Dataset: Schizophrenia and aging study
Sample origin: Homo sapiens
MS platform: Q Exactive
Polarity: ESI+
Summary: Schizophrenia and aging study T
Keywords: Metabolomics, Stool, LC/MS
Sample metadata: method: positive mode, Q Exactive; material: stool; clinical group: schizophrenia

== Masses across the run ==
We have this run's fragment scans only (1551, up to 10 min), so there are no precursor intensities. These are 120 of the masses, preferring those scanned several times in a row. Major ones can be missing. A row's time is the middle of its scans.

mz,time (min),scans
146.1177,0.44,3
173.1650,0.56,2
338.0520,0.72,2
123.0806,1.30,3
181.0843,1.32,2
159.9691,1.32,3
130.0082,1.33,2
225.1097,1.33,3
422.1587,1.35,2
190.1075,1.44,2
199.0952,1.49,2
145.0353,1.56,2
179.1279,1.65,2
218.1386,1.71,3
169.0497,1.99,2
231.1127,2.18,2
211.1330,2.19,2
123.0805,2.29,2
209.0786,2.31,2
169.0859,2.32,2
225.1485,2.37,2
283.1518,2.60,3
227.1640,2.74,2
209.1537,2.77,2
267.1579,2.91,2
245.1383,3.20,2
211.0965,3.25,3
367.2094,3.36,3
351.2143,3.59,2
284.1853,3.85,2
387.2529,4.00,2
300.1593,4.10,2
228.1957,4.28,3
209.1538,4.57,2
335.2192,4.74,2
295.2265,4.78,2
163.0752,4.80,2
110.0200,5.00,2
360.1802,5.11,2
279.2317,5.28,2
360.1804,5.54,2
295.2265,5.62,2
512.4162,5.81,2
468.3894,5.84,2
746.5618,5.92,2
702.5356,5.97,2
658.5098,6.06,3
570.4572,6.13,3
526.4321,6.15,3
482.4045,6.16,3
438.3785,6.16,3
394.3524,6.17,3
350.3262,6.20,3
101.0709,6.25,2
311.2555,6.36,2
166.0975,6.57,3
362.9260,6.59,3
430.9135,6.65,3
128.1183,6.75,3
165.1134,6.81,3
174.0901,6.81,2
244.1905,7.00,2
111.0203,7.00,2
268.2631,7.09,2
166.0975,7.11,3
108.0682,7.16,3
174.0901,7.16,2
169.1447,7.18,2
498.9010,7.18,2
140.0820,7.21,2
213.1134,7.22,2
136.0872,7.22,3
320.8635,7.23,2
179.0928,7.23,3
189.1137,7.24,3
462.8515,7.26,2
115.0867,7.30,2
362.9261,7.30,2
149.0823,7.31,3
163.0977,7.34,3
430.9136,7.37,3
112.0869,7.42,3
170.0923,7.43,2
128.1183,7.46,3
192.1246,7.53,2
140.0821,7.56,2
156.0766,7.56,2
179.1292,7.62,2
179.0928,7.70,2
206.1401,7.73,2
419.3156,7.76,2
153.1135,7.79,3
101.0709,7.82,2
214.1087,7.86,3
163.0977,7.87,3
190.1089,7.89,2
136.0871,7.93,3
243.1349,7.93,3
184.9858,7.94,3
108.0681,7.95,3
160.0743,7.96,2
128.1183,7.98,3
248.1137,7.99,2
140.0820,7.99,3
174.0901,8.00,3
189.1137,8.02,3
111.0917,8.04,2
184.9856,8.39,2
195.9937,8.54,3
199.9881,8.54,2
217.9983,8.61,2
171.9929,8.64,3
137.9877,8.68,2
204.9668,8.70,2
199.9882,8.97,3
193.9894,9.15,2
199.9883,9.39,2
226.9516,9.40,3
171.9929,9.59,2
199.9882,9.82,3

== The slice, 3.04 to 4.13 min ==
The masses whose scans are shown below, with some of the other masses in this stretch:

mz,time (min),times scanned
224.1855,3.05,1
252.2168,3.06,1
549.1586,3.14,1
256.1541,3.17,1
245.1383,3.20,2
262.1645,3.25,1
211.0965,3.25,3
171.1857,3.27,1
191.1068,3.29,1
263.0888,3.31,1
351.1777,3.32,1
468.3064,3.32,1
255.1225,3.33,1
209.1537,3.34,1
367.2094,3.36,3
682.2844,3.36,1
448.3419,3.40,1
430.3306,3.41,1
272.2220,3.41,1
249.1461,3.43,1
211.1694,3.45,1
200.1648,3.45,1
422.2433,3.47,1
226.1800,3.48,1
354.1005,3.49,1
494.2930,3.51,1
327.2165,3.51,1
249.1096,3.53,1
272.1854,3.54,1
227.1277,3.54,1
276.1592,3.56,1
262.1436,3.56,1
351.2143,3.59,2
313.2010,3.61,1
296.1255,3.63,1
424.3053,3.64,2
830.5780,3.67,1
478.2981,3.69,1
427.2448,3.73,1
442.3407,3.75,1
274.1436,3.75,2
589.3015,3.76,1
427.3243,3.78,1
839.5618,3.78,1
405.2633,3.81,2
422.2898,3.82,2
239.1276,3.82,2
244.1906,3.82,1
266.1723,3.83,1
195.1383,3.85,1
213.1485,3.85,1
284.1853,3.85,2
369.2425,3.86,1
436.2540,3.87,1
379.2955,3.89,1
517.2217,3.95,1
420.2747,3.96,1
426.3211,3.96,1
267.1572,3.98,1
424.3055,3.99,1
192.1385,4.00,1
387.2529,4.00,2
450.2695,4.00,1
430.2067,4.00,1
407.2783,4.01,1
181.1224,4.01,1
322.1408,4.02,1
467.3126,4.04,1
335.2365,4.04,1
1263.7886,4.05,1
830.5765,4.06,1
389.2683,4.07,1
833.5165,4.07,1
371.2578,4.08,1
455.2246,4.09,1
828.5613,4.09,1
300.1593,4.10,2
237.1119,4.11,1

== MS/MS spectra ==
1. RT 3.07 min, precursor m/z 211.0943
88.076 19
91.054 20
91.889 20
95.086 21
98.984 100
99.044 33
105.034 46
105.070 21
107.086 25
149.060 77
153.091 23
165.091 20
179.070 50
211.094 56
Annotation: Likely formula C9H16O4 ([M+Na]+, ion C9H16NaO4+). This ion alone may not settle the call.

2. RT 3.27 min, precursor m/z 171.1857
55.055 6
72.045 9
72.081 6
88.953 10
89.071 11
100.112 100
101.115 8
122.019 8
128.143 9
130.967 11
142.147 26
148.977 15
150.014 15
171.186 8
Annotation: Assigned product ions: 128.143 C8H18N+, 100.112 C6H14N+, 72.081 C4H10N+, 55.055 C4H7+. Likely formula C10H22N2 ([M+H]+, ion C10H23N2+).
Candidates for C10H22N2 [M+H]+, with the chance of each:
  N,N,N',N'-tetraethylethene-1,2-diamine, CCN(C=CN(CC)CC)CC: 0.17
  none of these: 0.83

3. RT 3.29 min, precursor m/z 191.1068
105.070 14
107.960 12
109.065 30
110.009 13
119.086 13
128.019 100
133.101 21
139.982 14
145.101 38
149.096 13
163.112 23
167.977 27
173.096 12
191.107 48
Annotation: Precursor loses H2O to 173.096, CO to 163.112, C2H2O to 149.096, CH2O2 to 145.101. Peaks explained: 145.101 C11H13+, 109.065 C7H9O+. The ion is C12H15O2+. May be an in-source fragment.

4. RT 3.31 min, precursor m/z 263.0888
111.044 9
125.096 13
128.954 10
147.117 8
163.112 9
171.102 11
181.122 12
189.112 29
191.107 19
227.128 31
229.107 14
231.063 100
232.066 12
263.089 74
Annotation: Precursor loses CH4O to 231.063. Best ion formula, uncertain: C12H16NaO5+. This spectrum alone may not be enough to confirm it.

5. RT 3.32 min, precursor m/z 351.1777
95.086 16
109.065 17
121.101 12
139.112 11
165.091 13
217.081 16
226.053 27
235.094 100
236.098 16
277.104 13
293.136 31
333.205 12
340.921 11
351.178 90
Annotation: Assigned ions: 293.136 C14H22NaO5+, 235.094 C11H16NaO4+. Best ion formula, uncertain: C17H28NaO6+.

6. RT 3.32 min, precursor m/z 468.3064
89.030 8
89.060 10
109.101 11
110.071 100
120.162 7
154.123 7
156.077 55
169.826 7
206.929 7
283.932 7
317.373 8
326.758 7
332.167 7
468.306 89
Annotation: Likely formula C24H41N3O6 ([M+H]+, ion C24H42N3O6+). A better scan would help confirm this.

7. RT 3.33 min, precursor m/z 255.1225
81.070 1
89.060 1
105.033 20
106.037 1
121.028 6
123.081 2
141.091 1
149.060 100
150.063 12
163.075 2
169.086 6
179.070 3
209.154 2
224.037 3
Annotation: Assigned ions: 169.086 C9H13O3+, 149.060 C9H9O2+, 121.028 C7H5O2+, 105.033 C7H5O+. [M+H]+ of C13H18O5, probably 2-[2-(2-hydroxyethoxy)ethoxy]ethyl benzoate, O=C(OCCOCCOCCO)c1ccccc1.
Candidates for C13H18O5 [M+H]+, with the chance of each:
  2-[2-(2-hydroxyethoxy)ethoxy]ethyl benzoate, O=C(OCCOCCOCCO)c1ccccc1: 0.79
  none of these: 0.21

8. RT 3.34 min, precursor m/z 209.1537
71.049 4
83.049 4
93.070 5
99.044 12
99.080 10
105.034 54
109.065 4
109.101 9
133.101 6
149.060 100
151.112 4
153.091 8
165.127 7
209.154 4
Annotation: Peaks explained: 105.034 C7H5O+, 99.080 C6H11O+, 99.044 C5H7O2+. Likely formula C13H20O2 ([M+H]+, ion C13H21O2+). Much of the strong signal is not assigned to this ion.

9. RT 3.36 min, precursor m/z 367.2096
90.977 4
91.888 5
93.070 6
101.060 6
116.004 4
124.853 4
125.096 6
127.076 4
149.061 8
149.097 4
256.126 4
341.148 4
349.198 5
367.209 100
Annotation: Best ion formula, uncertain: C18H32NaO6+. A better scan would help confirm this.

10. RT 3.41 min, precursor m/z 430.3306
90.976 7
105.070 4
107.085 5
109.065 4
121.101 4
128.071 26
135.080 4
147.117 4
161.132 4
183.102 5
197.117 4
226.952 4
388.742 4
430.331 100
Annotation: Peaks explained: 183.102 C10H15O3+, 161.132 C12H17+, 135.080 C9H11O+, 128.071 C6H10NO2+, 107.085 C8H11+, 105.070 C8H9+. Best ion formula, uncertain: C27H44NO3+.

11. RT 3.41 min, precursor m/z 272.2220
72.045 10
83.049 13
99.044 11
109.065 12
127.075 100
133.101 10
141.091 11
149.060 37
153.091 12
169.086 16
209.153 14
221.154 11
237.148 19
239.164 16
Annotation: Peaks explained: 209.153 C13H21O2+, 141.091 C8H13O2+, 127.075 C7H11O2+, 109.065 C7H9O+, 99.044 C5H7O2+, 83.049 C5H7O+. Best ion formula, uncertain: C15H30NO3+.

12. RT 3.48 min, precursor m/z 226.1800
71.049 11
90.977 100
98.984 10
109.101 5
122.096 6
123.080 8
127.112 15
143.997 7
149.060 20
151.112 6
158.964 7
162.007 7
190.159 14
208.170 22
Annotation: Precursor loses H2O to 208.170, 2 H2O to 190.159. The ion is C13H24NO2+. A better scan would help confirm this. Much of the strong signal is not assigned to this ion.

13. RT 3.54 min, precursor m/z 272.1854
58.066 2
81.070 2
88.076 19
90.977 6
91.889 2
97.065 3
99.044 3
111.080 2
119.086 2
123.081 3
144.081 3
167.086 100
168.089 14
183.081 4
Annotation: Best ion formula, uncertain: C14H26NO4+. Much of the strong signal is not assigned to this ion.

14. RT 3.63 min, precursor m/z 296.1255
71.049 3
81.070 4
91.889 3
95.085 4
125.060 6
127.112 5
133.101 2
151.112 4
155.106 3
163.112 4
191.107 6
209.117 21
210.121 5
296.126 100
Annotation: [M+Na]+ of C16H19NO3; best candidate, uncertain: O=C(C=CC=Cc1ccc(O)c(O)c1)N1CCCCC1. This ion alone may not settle the call.

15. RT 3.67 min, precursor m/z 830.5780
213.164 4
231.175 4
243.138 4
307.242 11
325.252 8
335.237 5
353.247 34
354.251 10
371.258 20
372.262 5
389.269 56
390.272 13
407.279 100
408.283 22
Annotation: [2M+NH4]+ of C24H38O5; best candidate, uncertain: 3-alpha-7-beta-12-keto, CC(CCC(=O)O)C1CCC2C3C(O)CC4CC(O)CCC4(C)C3CC(=O)C12C. Likely class: Steroids and steroid derivatives. This ion alone may not settle the call.

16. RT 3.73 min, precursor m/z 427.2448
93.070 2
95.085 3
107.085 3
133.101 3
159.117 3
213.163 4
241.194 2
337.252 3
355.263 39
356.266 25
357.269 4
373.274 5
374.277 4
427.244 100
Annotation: [M+Na]+ of C24H36O5; a weak lead is 3a-7,12-diketo-cholanic-acid, CC(CCC(=O)O)C1CCC2C3C(=O)CC4CC(O)CCC4(C)C3CC(=O)C12C or something close to it. Likely class: Steroids and steroid derivatives. This ion alone may not settle the call.

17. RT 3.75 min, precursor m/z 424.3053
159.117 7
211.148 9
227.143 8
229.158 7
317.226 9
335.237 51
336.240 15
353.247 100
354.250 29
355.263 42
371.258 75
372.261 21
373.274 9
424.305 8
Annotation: Elutes with scan 15, and the two masses fit one molecule, C24H38O5, as [2M+NH4]+ there and [M+NH4]+ here. Without that clue: Assigned ions: 371.258 C24H35O3+, 353.247 C24H33O2+, 335.237 C24H31O+, 211.148 C16H19+. Likely 3-Dehydrocholic acid, CC(CCC(=O)O)C1CCC2C3C(O)CC4CC(=O)CCC4(C)C3CC(O)C12C or a close isomer (C24H38O5, [M+NH4]+). Likely class: Steroids and steroid derivatives.
Candidates for C24H38O5 [M+NH4]+, with the chance of each:
  3-Dehydrocholic acid, CC(CCC(=O)O)C1CCC2C3C(O)CC4CC(=O)CCC4(C)C3CC(O)C12C: 0.28
  none of these: 0.72

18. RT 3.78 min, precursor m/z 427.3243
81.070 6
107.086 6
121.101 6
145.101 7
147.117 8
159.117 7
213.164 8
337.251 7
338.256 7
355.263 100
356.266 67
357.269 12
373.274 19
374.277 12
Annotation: Likely Muricholic acid, CC(CCC(=O)O)C1CCC2C3C(O)C(O)C4CC(O)CCC4(C)C3CCC12C or a close isomer (C24H40O5, [M+NH4]+). Likely class: Steroids and steroid derivatives. What was isolated is the M+1 isotope of that ion.

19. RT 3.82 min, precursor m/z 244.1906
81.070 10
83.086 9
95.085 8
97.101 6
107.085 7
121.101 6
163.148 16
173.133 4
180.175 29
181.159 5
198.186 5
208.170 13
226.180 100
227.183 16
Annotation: Fragment formulas: 226.180 C13H24NO2+, 180.175 C12H22N+. Likely formula C13H25NO3 ([M+H]+, ion C13H26NO3+).
Candidates for C13H25NO3 [M+H]+, with the chance of each:
  13-amino-13-oxotridecanoic acid, NC(=O)CCCCCCCCCCCC(=O)O (in silico): 0.21
  none of these: 0.79

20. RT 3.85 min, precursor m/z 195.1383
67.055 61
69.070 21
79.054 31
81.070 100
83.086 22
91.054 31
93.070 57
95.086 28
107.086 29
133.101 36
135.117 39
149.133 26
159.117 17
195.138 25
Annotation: Peaks explained: 93.070 C7H9+, 81.070 C6H9+, 67.055 C5H7+. The ion is C12H19O2+.

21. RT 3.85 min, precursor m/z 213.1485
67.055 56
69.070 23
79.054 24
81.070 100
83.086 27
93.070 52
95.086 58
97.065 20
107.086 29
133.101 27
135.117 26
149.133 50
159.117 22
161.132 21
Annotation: Fragment formulas: 95.086 C7H11+, 81.070 C6H9+. The ion is C12H21O3+.

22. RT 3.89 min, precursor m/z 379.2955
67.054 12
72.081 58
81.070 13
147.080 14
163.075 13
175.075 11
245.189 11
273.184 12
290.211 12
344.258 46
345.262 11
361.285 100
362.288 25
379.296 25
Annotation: Assigned ions: 361.285 C22H37N2O2+, 344.258 C22H34NO2+, 163.075 C10H11O2+, 147.080 C10H11O+, 81.070 C6H9+, 72.081 C4H10N+. Likely formula C22H38N2O3 ([M+H]+, ion C22H39N2O3+).

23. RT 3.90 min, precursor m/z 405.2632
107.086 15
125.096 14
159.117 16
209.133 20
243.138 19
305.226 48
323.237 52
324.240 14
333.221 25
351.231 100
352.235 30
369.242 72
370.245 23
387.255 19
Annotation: Comes out with scan 16, and together they fit one molecule, C24H36O5, as [M+Na]+ there and [M+H]+ here. Neutral losses: H4O2 (two waters) to 369.242. Tentative: 3a-7,12-diketo-cholanic-acid (C24H36O5, [M+H]+), CC(CCC(=O)O)C1CCC2C3C(=O)CC4CC(O)CCC4(C)C3CC(=O)C12C, or a close isomer.

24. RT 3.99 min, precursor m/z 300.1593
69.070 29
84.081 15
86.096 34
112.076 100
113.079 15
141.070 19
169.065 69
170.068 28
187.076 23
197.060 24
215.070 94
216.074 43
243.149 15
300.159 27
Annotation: Assigned ions: 215.070 C13H11O3+, 169.065 C12H9O+, 112.076 C6H10NO+. [M+H]+ of C18H21NO3; best candidate, uncertain: O=C(C=CC=CC=Cc1ccc(O)c(O)c1)N1CCCCC1.
Candidates for C18H21NO3 [M+H]+, with the chance of each:
  O=C(C=CC=CC=Cc1ccc(O)c(O)c1)N1CCCCC1: 0.56
  none of these: 0.44

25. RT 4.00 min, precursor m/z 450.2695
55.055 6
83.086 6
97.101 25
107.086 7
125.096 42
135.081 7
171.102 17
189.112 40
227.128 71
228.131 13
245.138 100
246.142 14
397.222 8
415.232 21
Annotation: Peaks explained: 245.138 C12H21O5+, 227.128 C12H19O4+. Best ion formula, uncertain: C21H40NO9+.

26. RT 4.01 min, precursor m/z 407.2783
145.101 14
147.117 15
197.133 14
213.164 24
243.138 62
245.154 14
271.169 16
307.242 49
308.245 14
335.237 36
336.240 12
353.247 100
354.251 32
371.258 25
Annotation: Losses: H4O2 (two waters) to 371.258. 3-alpha-7-beta-12-keto, C24H38O5, [M+H]+, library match (level 2). SMILES CC(CCC(=O)O)C1CCC2C3C(O)CC4CC(O)CCC4(C)C3CC(=O)C12C. Class: Steroids and steroid derivatives.

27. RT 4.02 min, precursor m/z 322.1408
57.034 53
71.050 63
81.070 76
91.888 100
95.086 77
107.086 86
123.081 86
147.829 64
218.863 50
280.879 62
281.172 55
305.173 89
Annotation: Elutes with scan 24, and together they fit one molecule, C18H21NO3, as [M+H]+ there and [M+Na]+ here. That would make the ion C18H21NNaO3+.

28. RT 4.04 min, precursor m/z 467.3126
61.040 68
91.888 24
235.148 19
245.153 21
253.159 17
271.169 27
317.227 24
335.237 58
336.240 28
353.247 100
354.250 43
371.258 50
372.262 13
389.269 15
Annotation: No confident formula. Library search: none.

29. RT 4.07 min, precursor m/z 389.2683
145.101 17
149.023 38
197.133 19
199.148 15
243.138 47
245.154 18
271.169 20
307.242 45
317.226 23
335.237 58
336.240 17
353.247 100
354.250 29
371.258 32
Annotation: Comes out with scan 26, and together they fit one molecule, C24H38O5, as [M+H]+ there and [M+H-H2O]+ here. That would make the ion C24H37O4+.

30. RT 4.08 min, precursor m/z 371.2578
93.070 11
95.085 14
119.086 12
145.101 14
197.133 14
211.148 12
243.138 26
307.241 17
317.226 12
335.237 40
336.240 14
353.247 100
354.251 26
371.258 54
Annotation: Elutes with scan 26, and the two masses fit one molecule, C24H38O5, as [M+H]+ there and [M+H-2H2O]+ here. That would make the ion C24H35O3+.

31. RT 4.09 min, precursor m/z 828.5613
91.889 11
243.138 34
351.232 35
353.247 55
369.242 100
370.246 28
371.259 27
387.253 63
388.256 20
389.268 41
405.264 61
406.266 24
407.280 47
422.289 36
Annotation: No confident formula. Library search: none.

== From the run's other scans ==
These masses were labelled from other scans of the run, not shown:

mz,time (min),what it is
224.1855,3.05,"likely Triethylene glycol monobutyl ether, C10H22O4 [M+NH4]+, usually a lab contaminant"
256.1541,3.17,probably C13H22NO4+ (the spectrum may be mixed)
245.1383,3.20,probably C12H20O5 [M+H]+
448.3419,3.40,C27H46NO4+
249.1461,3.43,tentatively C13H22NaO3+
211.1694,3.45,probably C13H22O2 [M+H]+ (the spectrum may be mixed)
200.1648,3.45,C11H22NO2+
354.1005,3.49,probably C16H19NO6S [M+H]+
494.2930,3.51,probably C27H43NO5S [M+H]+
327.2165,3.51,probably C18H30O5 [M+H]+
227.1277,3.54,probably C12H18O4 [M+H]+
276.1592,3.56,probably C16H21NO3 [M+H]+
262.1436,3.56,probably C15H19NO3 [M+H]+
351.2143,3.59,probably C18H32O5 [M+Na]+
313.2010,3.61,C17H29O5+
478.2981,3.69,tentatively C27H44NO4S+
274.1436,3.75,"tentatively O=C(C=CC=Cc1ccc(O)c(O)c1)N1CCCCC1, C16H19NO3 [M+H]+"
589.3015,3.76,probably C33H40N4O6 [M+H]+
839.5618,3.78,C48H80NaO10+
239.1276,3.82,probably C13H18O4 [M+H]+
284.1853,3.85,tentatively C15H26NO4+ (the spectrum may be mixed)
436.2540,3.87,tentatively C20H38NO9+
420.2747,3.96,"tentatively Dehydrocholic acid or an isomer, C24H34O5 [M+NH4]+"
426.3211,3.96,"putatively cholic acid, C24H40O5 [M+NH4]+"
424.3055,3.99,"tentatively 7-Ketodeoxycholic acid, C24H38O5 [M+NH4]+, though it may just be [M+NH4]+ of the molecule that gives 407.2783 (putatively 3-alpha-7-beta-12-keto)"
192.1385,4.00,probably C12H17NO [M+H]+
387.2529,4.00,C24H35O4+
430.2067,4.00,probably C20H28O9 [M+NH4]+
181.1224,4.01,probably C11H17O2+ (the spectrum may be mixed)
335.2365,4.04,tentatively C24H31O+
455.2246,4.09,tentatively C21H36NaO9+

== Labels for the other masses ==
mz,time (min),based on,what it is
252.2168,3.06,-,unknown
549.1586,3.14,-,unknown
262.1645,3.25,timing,probably [M+NH4]+ of the molecule that gives 245.1383 (C12H20O5)
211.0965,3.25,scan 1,probably C9H16O4 [M+Na]+
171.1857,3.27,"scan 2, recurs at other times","probably C10H22N2 [M+H]+ (perhaps background, or a peak's tail)"
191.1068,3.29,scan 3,probably C12H15O2+
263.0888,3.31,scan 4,tentatively C12H16NaO5+
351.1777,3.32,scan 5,tentatively C17H28NaO6+
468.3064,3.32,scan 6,probably C24H41N3O6 [M+H]+
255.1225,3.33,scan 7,"likely 2-[2-(2-hydroxyethoxy)ethoxy]ethyl benzoate, C13H18O5 [M+H]+, usually a lab contaminant"
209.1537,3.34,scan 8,probably C13H20O2 [M+H]+ (the spectrum may be mixed)
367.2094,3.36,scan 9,tentatively C18H32NaO6+
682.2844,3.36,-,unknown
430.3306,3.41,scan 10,tentatively C27H44NO3+
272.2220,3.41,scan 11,tentatively C15H30NO3+
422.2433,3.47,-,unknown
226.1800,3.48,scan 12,probably C13H24NO2+ (the spectrum may be mixed)
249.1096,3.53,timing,probably [M+Na]+ of the molecule that gives 227.1277 (C12H18O4)
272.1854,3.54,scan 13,tentatively C14H26NO4+ (the spectrum may be mixed)
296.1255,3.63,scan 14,"tentatively O=C(C=CC=Cc1ccc(O)c(O)c1)N1CCCCC1, C16H19NO3 [M+Na]+"
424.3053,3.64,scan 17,"likely 3-Dehydrocholic acid or an isomer, C24H38O5 [M+NH4]+"
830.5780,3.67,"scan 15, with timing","tentatively 3-alpha-7-beta-12-keto, C24H38O5 [2M+NH4]+, though it may just be [2M+NH4]+ of the molecule that gives 424.3053 (likely 3-Dehydrocholic acid or an isomer)"
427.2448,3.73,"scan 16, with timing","probably [M+Na]+ of the molecule that gives 405.2633 (tentatively 3a-7,12-diketo-cholanic-acid or an isomer)"
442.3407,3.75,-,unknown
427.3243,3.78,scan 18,perhaps an isotope peak of C24H44NO5+
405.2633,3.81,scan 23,"tentatively 3a-7,12-diketo-cholanic-acid or an isomer, C24H36O5 [M+H]+"
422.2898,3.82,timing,"probably [M+NH4]+ of the molecule that gives 405.2633 (tentatively 3a-7,12-diketo-cholanic-acid or an isomer)"
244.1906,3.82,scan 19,probably C13H25NO3 [M+H]+
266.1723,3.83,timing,probably [M+Na]+ of the molecule that gives 244.1906 (C13H25NO3)
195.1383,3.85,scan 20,C12H19O2+
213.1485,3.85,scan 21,C12H21O3+
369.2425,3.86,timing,"probably [M+H-2H2O]+ of the molecule that gives 405.2633 (tentatively 3a-7,12-diketo-cholanic-acid or an isomer)"
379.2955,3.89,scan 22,probably C22H38N2O3 [M+H]+
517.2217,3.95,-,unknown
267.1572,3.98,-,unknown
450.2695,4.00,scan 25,tentatively C21H40NO9+
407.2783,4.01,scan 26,"putatively 3-alpha-7-beta-12-keto, C24H38O5 [M+H]+"
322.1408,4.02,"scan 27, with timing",probably [M+Na]+ of the molecule that gives 300.1593 (tentatively O=C(C=CC=CC=Cc1ccc(O)c(O)c1)N1CCCCC1)
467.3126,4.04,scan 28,unknown
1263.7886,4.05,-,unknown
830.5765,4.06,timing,probably [2M+NH4]+ of the molecule that gives 407.2783 (putatively 3-alpha-7-beta-12-keto)
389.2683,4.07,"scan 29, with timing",probably [M+H-H2O]+ of the molecule that gives 407.2783 (putatively 3-alpha-7-beta-12-keto)
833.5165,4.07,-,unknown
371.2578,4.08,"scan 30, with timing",probably [M+H-2H2O]+ of the molecule that gives 407.2783 (putatively 3-alpha-7-beta-12-keto)
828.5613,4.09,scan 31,unknown
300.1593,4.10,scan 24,"tentatively O=C(C=CC=CC=Cc1ccc(O)c(O)c1)N1CCCCC1, C18H21NO3 [M+H]+"
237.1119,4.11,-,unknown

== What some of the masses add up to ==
- At 3.20 min, 2 masses probably come from one molecule, C12H20O5: 245.1383 [M+H]+ and 262.1645 [M+NH4]+.
- At 3.54 min, 2 masses probably come from one molecule, C12H18O4: 227.1277 [M+H]+ and 249.1096 [M+Na]+.
- At 3.81 min, 4 masses probably come from one molecule, tentatively 3a-7,12-diketo-cholanic-acid or an isomer (C24H36O5): 405.2633 [M+H]+, 427.2448 [M+Na]+, 422.2898 [M+NH4]+ and 369.2425 [M+H-2H2O]+.
- At 3.82 min, 2 masses probably come from one molecule, C13H25NO3: 244.1906 [M+H]+ and 266.1723 [M+Na]+.
- At 4.01 min, 4 masses probably come from one molecule, putatively 3-alpha-7-beta-12-keto (C24H38O5): 407.2783 [M+H]+, 389.2683 [M+H-H2O]+, 371.2578 [M+H-2H2O]+ and 830.5765 [2M+NH4]+.
- At 4.10 min, 2 masses probably come from one molecule, tentatively O=C(C=CC=CC=Cc1ccc(O)c(O)c1)N1CCCCC1 (C18H21NO3): 300.1593 [M+H]+ and 322.1408 [M+Na]+.